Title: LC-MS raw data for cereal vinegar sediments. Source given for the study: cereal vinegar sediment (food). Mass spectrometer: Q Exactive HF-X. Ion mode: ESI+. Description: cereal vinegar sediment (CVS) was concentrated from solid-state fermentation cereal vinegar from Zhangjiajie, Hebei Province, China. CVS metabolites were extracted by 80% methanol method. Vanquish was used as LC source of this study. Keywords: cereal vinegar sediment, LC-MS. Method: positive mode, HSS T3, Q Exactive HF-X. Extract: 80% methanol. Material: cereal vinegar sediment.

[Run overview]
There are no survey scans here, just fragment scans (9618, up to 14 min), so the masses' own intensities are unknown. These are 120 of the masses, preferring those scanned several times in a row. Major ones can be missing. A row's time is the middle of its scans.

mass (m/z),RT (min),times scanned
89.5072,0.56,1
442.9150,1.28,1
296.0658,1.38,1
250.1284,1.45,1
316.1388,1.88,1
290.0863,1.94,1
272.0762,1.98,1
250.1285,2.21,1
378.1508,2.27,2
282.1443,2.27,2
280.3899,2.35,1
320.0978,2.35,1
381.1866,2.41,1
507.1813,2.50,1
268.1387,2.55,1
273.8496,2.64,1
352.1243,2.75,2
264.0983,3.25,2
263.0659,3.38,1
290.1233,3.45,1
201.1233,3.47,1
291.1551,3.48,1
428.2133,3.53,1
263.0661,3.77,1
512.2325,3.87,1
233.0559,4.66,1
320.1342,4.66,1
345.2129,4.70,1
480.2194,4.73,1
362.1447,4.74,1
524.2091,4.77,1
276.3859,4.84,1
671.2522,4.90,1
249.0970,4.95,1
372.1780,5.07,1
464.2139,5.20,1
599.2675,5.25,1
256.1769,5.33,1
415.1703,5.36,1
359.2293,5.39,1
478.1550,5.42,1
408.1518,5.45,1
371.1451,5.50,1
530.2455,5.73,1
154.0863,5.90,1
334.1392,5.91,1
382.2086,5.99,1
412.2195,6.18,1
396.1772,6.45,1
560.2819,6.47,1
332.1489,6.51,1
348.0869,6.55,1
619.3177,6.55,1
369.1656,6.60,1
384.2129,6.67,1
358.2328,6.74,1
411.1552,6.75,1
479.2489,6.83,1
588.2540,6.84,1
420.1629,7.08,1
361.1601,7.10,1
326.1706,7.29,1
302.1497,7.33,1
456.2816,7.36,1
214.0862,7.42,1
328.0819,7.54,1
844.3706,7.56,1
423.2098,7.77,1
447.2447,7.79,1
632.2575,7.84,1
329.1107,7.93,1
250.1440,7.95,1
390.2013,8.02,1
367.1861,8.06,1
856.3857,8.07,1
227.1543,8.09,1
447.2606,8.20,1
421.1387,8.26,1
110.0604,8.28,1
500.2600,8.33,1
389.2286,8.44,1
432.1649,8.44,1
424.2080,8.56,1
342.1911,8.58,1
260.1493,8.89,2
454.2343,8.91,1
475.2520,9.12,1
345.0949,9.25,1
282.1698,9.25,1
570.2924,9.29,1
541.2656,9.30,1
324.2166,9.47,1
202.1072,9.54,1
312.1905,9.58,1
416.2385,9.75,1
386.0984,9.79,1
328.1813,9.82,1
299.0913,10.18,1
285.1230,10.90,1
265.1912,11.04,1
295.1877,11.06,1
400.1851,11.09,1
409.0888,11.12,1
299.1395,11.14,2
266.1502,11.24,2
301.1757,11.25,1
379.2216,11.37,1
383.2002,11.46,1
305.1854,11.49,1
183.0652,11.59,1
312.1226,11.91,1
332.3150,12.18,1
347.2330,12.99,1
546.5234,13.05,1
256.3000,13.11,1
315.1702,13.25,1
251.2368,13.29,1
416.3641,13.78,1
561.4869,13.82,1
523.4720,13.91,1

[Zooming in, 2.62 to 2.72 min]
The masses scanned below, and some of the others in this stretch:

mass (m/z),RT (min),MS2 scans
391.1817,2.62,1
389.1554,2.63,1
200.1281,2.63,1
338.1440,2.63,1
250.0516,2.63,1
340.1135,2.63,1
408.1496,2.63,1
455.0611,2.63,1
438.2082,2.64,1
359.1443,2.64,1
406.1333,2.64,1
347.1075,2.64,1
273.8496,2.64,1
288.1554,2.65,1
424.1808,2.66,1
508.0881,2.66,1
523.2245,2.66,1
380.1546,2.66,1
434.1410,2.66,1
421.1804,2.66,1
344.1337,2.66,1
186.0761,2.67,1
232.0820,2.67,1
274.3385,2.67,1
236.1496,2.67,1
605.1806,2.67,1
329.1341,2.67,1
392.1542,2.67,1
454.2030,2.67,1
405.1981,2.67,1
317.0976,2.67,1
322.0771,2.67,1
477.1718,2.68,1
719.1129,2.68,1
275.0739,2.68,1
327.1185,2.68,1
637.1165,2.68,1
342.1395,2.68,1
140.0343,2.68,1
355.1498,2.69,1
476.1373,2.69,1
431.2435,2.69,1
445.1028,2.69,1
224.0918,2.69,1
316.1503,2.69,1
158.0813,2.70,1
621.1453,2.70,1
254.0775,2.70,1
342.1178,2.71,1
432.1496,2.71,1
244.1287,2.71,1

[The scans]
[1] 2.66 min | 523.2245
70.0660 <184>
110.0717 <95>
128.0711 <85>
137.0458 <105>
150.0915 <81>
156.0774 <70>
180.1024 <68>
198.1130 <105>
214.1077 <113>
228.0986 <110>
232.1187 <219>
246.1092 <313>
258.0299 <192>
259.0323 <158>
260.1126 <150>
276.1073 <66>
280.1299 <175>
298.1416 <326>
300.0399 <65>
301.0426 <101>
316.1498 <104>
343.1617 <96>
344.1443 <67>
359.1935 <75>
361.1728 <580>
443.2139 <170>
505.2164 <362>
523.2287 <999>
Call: Mass differences fit H2O to 505.2164, C6H10O5 to 361.1728, C6H12O6 to 343.1617. By mass alone: 156.0774 C6H10N3O2+, 128.0711 C6H10NO2+, 110.0717 C5H8N3+, 70.0660 C4H8N+. Formula candidates: C20H35N4O12+, score 0.36. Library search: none.

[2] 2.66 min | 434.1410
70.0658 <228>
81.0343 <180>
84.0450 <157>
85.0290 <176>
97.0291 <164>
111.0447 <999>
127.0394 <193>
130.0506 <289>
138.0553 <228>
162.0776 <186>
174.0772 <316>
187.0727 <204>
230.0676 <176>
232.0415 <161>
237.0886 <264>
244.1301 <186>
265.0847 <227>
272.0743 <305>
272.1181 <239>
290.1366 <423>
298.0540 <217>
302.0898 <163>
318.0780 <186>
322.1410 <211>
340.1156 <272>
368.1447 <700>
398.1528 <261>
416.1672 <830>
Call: By mass alone: 174.0772 C7H12NO4+, 138.0553 C7H8NO2+, 130.0506 C5H8NO3+, 127.0394 C6H7O3+, 111.0447 C6H7O2+, 97.0291 C5H5O2+, 85.0290 C4H5O2+, 84.0450 C4H6NO+, 81.0343 C5H5O+, 70.0658 C4H8N+. No formula scored well. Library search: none.

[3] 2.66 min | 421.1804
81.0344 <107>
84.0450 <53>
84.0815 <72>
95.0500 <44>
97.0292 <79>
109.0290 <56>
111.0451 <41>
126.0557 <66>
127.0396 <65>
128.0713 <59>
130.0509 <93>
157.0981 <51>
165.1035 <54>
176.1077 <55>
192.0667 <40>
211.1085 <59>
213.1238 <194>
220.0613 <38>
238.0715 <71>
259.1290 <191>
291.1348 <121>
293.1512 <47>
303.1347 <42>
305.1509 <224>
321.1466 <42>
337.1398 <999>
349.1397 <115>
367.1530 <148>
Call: Ion C17H29N2O10+, likely [M+H]+ of C17H28N2O10; structure open. Confidence 0.83.
Fragment ions:
- 367.1530 C17H23N2O7+ (3 H2O lost)
- 349.1397 C17H21N2O6+
- 337.1398 C16H21N2O6+
- 321.1466 C16H21N2O5+
- 305.1509 C16H21N2O4+
- 303.1347 C16H19N2O4+
- 293.1512 C15H21N2O4+
- 291.1348 C15H19N2O4+
- 259.1290 C11H19N2O5+
- 213.1238 C10H17N2O3+
- 211.1085 C10H15N2O3+
- 176.1077 C11H14NO+
- 165.1035 C9H13N2O+
- 157.0981 C7H13N2O2+
- 130.0509 C5H8NO3+
- 128.0713 C6H10NO2+
- 127.0396 C6H7O3+
- 126.0557 C6H8NO2+
- 111.0451 C6H7O2+
- 109.0290 C6H5O2+
- 97.0292 C5H5O2+
- 95.0500 C6H7O+
- 84.0815 C5H10N+
- 84.0450 C4H6NO+
- 81.0344 C5H5O+

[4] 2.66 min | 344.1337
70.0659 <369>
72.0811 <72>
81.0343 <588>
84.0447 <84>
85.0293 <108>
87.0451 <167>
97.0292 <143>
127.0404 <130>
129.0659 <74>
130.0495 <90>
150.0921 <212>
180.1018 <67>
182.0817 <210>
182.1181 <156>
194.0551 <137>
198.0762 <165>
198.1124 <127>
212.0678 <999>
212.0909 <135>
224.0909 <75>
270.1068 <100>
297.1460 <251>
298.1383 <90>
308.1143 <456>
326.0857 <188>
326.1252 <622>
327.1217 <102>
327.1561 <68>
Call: Mass differences fit H2O to 326.1252, 2 H2O to 308.1143, C6H10O4 to 198.0762, C6H10O5 to 182.0817. By mass alone: 150.0921 C9H12NO+, 129.0659 C5H9N2O2+, 97.0292 C5H5O2+, 87.0451 C4H7O2+, 85.0293 C4H5O2+, 84.0447 C4H6NO+, 81.0343 C5H5O+, 72.0811 C4H10N+, 70.0659 C4H8N+. No formula scored well. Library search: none.

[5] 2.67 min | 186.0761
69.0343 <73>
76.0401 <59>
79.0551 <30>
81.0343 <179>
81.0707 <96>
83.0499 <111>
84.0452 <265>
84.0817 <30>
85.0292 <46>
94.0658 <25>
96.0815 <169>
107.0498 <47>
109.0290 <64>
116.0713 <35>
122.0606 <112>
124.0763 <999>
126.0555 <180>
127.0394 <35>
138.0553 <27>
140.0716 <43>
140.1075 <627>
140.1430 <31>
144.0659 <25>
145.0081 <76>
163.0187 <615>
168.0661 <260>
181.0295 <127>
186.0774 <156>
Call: Ion formula C8H12NO4+; adduct and structure open. Confidence 1.00.
Fragment ions:
- 186.0774 C8H12NO4+ (precursor)
- 168.0661 C8H10NO3+ (H2O lost)
- 140.0716 C7H10NO2+ (CH2O2 lost)
- 126.0555 C6H8NO2+ (C2H4O2 lost)
- 124.0763 C7H10NO+ (CH2O3 lost)
- 122.0606 C7H8NO+ (CH2O2 + H2O lost)
- 109.0290 C6H5O2+ (C2H7NO2 lost)
- 107.0498 C7H7O+ (CH5NO3 lost)
- 96.0815 C6H10N+ (C2H2O4 lost)
- 85.0292 C4H5O2+
- 84.0452 C4H6NO+
- 83.0499 C5H7O+
- 81.0707 C6H9+
- 81.0343 C5H5O+
- 76.0401 C2H6NO2+
- 69.0343 C4H5O+

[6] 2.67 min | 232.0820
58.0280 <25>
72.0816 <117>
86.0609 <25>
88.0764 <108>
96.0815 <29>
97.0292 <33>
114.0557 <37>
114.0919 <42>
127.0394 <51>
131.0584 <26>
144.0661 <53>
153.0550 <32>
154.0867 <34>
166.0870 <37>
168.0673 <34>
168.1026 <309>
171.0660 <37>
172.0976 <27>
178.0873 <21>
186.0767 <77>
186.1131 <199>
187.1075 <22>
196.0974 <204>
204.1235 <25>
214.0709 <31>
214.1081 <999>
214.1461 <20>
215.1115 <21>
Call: Ion formula C9H14NO6+; adduct and structure open.

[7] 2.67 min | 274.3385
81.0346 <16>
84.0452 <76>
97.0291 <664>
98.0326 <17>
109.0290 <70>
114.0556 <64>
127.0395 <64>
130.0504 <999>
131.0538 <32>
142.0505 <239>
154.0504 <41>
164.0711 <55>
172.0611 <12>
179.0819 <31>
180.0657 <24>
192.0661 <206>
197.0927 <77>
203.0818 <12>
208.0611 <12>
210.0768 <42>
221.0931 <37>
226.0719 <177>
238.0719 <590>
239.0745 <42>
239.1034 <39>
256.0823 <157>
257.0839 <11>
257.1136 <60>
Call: No formula scored well. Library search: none.

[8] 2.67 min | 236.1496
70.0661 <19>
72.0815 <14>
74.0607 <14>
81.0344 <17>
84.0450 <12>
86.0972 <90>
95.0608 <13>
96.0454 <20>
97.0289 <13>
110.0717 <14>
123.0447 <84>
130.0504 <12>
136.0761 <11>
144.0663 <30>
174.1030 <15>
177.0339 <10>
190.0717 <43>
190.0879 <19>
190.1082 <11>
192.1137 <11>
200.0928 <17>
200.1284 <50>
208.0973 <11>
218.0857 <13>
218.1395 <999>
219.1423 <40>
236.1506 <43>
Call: Ion C10H22NO5+, likely [M+H]+ of C10H21NO5; structure open. Confidence 0.96. Class: Organooxygen compounds.
Fragment ions:
- 236.1506 C10H22NO5+ (precursor)
- 218.1395 C10H20NO4+ (H2O lost)
- 200.1284 C10H18NO3+ (2 H2O lost)
- 123.0447 C7H7O2+
- 86.0972 C5H12N+

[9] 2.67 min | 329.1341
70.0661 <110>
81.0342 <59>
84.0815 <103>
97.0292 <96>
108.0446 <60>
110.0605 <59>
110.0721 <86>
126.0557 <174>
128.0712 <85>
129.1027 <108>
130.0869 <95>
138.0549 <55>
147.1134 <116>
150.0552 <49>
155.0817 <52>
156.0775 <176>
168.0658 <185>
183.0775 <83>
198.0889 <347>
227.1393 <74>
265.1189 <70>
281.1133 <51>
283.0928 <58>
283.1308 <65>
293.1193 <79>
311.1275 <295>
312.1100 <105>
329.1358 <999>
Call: Ion formula C14H21N2O7+; adduct and structure open. Confidence 0.97.
Fragment ions:
- 329.1358 C14H21N2O7+ (precursor)
- 312.1100 C14H18NO7+ (NH3 lost)
- 283.1308 C13H19N2O5+ (CH2O2 lost)
- 283.0928 C12H15N2O6+ (C2H6O lost)
- 265.1189 C13H17N2O4+ (CH2O2 + H2O lost)
- 227.1393 C11H19N2O3+
- 198.0889 C10H14O4+•
- 183.0775 C8H11N2O3+
- 168.0658 C8H10NO3+
- 155.0817 C7H11N2O2+
- 150.0552 C8H8NO2+
- 147.1134 C6H15N2O2+
- 138.0549 C7H8NO2+
- 130.0869 C6H12NO2+
- 129.1027 C6H13N2O+
- 128.0712 C6H10NO2+
- 126.0557 C6H8NO2+
- 110.0605 C6H8NO+
- 108.0446 C6H6NO+
- 97.0292 C5H5O2+
- 84.0815 C5H10N+
- 81.0342 C5H5O+
- 70.0661 C4H8N+

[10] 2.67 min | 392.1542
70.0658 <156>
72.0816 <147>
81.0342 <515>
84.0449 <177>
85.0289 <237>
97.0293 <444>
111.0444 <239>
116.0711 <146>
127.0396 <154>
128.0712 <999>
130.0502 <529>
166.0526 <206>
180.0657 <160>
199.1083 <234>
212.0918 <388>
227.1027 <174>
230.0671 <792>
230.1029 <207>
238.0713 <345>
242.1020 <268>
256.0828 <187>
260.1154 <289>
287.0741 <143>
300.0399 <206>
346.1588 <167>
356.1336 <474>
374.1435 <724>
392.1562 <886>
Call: Ion formula probably C16H26NO10+. This ion alone may not settle the call. Confidence 0.59.
Fragment ions:
- 392.1562 C16H26NO10+ (precursor)
- 256.0828 C11H14NO6+
- 230.1029 C10H16NO5+
- 230.0671 C9H12NO6+
- 212.0918 C10H14NO4+
- 180.0657 C9H10NO3+
- 130.0502 C5H8NO3+
- 128.0712 C6H10NO2+
- 127.0396 C6H7O3+
- 116.0711 C5H10NO2+
- 111.0444 C6H7O2+
- 97.0293 C5H5O2+
- 85.0289 C4H5O2+
- 84.0449 C4H6NO+
- 81.0342 C5H5O+
- 72.0816 C4H10N+
- 70.0658 C4H8N+

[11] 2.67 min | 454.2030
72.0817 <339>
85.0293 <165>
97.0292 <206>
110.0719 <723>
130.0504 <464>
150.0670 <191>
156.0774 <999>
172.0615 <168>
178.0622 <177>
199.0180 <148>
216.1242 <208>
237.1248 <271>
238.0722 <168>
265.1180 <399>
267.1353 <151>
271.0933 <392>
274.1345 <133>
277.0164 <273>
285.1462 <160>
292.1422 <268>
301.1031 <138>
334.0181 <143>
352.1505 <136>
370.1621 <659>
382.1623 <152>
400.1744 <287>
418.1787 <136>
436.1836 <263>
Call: Ion formula probably C17H32N3O11+. Confidence 0.53.
Fragment ions:
- 400.1744 C17H26N3O8+ (3 H2O lost)
- 382.1623 C17H24N3O7+
- 370.1621 C16H24N3O7+
- 292.1422 C15H20N2O4+•
- 285.1462 C13H21N2O5+
- 238.0722 C11H12NO5+
- 237.1248 C12H17N2O3+
- 216.1242 C10H18NO4+
- 178.0622 C8H8N3O2+
- 172.0615 C7H10NO4+
- 156.0774 C6H10N3O2+
- 150.0670 C7H8N3O+
- 130.0504 C5H8NO3+
- 110.0719 C5H8N3+
- 97.0292 C5H5O2+
- 85.0293 C4H5O2+
- 72.0817 C4H10N+

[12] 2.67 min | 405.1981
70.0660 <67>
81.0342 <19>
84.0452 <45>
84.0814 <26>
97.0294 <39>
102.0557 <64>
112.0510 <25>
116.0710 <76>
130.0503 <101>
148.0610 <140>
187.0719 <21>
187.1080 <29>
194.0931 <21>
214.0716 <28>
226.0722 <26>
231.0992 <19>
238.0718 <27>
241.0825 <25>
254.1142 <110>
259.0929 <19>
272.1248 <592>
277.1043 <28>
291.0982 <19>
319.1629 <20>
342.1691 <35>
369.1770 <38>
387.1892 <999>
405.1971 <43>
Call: Ion C16H29N4O8+, likely [M+H]+ of C16H28N4O8; structure open. Confidence 0.78.
Fragment ions:
- 405.1971 C16H29N4O8+ (precursor)
- 387.1892 C16H27N4O7+ (H2O lost)
- 272.1248 C11H18N3O5+
- 254.1142 C11H16N3O4+
- 148.0610 C5H10NO4+
- 130.0503 C5H8NO3+
- 116.0710 C5H10NO2+
- 102.0557 C4H8NO2+
- 84.0452 C4H6NO+
- 70.0660 C4H8N+

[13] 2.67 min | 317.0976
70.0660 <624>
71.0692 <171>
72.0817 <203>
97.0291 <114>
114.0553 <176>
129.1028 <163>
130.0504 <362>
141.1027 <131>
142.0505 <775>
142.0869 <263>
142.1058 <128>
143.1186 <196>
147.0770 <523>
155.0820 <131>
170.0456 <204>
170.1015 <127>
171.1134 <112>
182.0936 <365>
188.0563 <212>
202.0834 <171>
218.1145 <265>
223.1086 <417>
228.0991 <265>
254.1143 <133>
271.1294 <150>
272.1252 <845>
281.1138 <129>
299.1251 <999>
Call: Ion formula probably C12H17N2O8+. This spectrum alone may not be enough to confirm it. Confidence 0.54.
Fragment ions:
- 188.0563 C7H10NO5+
- 171.1134 C8H15N2O2+
- 170.0456 C7H8NO4+
- 155.0820 C7H11N2O2+
- 147.0770 C5H11N2O3+
- 142.0869 C7H12NO2+
- 142.0505 C6H8NO3+
- 141.1027 C7H13N2O+
- 130.0504 C5H8NO3+
- 129.1028 C6H13N2O+
- 114.0553 C5H8NO2+
- 97.0291 C5H5O2+
- 72.0817 C4H10N+
- 70.0660 C4H8N+

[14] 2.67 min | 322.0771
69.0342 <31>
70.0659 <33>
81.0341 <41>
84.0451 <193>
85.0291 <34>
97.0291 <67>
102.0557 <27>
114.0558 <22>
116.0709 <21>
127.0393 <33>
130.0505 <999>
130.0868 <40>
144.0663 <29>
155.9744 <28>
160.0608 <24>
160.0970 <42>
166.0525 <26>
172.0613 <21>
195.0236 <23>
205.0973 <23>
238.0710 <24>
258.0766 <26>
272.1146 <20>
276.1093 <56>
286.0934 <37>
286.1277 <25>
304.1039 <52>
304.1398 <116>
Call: Formula candidates: C11H16NO10+, score 0.68. Assuming C11H16NO10+: fragments: 160.0970 C7H14NO3+, 130.0868 C6H12NO2+, 130.0505 C5H8NO3+, 97.0291 C5H5O2+, 84.0451 C4H6NO+, 81.0341 C5H5O+. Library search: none.

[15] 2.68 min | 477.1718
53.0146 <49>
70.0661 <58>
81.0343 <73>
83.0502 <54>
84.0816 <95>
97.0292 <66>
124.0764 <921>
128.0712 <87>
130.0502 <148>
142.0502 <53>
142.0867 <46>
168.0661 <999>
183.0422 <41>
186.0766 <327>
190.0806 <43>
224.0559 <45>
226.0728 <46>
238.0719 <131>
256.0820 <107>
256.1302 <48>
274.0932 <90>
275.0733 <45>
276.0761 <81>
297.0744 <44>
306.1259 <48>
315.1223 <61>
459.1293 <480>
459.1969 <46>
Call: By mass alone: 168.0661 C8H10NO3+, 142.0502 C6H8NO3+, 130.0502 C5H8NO3+, 128.0712 C6H10NO2+, 124.0764 C7H10NO+, 97.0292 C5H5O2+, 84.0816 C5H10N+, 83.0502 C5H7O+, 81.0343 C5H5O+. No formula scored well. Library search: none.

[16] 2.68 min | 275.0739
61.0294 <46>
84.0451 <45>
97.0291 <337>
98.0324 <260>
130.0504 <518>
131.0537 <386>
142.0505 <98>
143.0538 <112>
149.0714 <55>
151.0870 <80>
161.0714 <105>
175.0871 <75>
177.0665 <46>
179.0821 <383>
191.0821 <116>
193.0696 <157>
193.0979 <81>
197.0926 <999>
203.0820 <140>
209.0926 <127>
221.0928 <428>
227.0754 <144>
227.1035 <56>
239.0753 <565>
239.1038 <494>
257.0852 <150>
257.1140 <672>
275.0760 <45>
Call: By mass alone: 151.0870 C8H11N2O+, 142.0505 C6H8NO3+, 130.0504 C5H8NO3+, 97.0291 C5H5O2+. No formula scored well. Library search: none.

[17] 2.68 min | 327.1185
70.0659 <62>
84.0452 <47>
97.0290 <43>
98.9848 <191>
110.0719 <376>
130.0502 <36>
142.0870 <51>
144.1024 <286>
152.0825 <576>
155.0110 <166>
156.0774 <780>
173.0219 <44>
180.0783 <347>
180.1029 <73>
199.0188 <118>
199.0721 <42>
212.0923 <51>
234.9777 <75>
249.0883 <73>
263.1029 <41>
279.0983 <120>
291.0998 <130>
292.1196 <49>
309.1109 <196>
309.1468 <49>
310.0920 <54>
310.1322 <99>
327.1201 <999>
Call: Mass differences fit 2 H2O to 291.0998. By mass alone: 156.0774 C6H10N3O2+, 152.0825 C7H10N3O+, 144.1024 C7H14NO2+, 142.0870 C7H12NO2+, 110.0719 C5H8N3+, 97.0290 C5H5O2+, 84.0452 C4H6NO+, 70.0659 C4H8N+. No formula scored well. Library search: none.

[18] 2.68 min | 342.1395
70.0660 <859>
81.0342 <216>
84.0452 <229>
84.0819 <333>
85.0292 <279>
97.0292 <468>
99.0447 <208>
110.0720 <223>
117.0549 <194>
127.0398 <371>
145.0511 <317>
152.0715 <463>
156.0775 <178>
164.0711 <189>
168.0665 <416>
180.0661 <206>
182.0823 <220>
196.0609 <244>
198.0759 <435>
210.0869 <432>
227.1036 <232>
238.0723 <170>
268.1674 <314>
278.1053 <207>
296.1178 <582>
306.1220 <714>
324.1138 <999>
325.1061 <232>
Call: By mass alone: 168.0665 C8H10NO3+, 156.0775 C6H10N3O2+, 152.0715 C8H10NO2+, 127.0398 C6H7O3+, 117.0549 C5H9O3+, 110.0720 C5H8N3+, 99.0447 C5H7O2+, 97.0292 C5H5O2+, 85.0292 C4H5O2+, 84.0452 C4H6NO+, 81.0342 C5H5O+, 70.0660 C4H8N+. No formula scored well. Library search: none.

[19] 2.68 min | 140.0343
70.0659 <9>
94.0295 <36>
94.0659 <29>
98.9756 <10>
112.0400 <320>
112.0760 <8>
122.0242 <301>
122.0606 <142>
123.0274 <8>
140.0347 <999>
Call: Ion C6H6NO3+, likely [M+H]+ of C6H5NO3; structure open. Confidence 0.97.
Fragment ions:
- 140.0347 C6H6NO3+ (precursor)
- 122.0242 C6H4NO2+ (H2O lost)
- 112.0400 C5H6NO2+ (CO lost)
- 94.0295 C5H4NO+ (CH2O2 lost)
Ranked candidates for C6H5NO3 [M+H]+:
- 0.12 2-oxo-1H-pyridine-3-carboxylic acid, O=C(O)c1ccc[nH]c1=O
- 0.04 5-hydroxy-6-oxo-1H-pyridine-2-carbaldehyde, O=Cc1ccc(O)c(=O)[nH]1
- 0.84 other

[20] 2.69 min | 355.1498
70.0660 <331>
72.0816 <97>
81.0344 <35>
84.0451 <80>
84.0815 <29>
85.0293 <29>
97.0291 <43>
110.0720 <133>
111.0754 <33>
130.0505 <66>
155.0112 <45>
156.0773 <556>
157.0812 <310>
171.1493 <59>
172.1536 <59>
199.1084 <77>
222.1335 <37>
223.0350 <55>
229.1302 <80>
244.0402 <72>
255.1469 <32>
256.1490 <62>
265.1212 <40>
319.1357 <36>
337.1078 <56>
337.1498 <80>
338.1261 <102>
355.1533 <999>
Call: Mass differences fit NH3 to 338.1261. By mass alone: 156.0773 C6H10N3O2+, 130.0505 C5H8NO3+, 110.0720 C5H8N3+, 97.0291 C5H5O2+, 85.0293 C4H5O2+, 84.0815 C5H10N+, 84.0451 C4H6NO+, 81.0344 C5H5O+, 72.0816 C4H10N+, 70.0660 C4H8N+. No formula scored well. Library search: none.

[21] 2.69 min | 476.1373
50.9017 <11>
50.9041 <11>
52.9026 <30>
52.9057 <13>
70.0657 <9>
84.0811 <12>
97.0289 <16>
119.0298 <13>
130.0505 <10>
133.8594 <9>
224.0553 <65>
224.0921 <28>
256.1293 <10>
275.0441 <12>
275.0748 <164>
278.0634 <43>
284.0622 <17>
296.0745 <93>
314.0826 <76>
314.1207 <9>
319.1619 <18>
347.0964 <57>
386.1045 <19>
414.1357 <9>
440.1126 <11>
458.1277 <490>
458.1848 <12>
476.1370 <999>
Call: Ion C17H27NNaO13+, likely [M+Na]+ of C17H27NO13; structure open. Confidence 0.90.
Fragment ions:
- 476.1370 C17H27NNaO13+ (precursor)
- 458.1277 C17H25NNaO12+ (H2O lost)
- 347.0964 C12H20NaO10+
- 296.0745 C11H15NNaO7+
- 275.0748 C9H16NaO8+
- 224.0921 C11H14NO4+

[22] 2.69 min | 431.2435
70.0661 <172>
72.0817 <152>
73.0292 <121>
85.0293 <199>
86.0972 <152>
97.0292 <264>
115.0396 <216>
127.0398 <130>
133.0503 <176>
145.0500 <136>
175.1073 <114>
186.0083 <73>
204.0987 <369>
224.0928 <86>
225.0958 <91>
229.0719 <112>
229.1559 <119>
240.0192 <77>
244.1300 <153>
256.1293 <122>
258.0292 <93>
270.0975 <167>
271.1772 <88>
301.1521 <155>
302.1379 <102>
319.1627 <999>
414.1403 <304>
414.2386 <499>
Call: By mass alone: 133.0503 C5H9O4+, 127.0398 C6H7O3+, 115.0396 C5H7O3+, 97.0292 C5H5O2+, 86.0972 C5H12N+, 85.0293 C4H5O2+, 73.0292 C3H5O2+, 72.0817 C4H10N+. No formula scored well. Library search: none.

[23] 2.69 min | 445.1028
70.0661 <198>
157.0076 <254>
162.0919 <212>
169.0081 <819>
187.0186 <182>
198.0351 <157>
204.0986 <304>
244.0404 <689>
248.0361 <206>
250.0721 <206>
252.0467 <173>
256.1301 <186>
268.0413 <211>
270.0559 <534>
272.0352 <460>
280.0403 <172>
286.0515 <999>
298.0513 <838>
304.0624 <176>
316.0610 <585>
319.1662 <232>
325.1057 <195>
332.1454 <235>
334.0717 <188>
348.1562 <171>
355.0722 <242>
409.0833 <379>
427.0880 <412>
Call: Mass differences fit 2 H2O to 409.0833, C5H7NO3 to 316.0610. By mass alone: 70.0661 C4H8N+. No formula scored well. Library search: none.

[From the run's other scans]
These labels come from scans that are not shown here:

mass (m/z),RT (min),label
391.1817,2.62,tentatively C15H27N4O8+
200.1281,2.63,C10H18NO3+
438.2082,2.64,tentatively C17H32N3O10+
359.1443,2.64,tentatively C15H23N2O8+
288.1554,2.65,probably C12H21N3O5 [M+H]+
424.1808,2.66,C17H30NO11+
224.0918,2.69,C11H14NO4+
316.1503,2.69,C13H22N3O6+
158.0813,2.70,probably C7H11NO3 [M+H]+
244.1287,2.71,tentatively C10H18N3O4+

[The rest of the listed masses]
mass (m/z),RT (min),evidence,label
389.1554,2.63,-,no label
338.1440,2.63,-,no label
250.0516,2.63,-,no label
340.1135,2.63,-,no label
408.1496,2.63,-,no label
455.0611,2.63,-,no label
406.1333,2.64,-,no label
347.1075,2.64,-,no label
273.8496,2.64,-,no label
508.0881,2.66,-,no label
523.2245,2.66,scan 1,no label
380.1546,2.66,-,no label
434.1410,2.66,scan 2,no label
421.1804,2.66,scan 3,probably C17H28N2O10 [M+H]+
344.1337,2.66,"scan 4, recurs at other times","no label (perhaps background, or a peak's tail)"
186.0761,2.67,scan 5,C8H12NO4+
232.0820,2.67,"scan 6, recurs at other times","probably C9H14NO6+ (perhaps background, or a peak's tail)"
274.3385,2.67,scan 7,no label
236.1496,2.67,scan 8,probably C10H21NO5 [M+H]+
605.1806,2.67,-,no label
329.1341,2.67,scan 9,C14H21N2O7+
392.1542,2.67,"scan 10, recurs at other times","tentatively C16H26NO10+ (perhaps background, or a peak's tail)"
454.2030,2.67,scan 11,tentatively C17H32N3O11+
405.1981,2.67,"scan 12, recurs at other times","probably C16H28N4O8 [M+H]+ (perhaps background, or a peak's tail)"
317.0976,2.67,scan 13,tentatively C12H17N2O8+
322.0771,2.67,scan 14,no label
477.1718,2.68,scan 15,no label
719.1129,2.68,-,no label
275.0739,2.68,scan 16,no label
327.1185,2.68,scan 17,no label
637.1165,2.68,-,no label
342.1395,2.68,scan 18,no label
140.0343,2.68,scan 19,probably C6H5NO3 [M+H]+
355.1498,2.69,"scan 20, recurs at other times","no label (perhaps background, or a peak's tail)"
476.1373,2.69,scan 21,probably C17H27NO13 [M+Na]+
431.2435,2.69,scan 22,no label
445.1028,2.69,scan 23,no label
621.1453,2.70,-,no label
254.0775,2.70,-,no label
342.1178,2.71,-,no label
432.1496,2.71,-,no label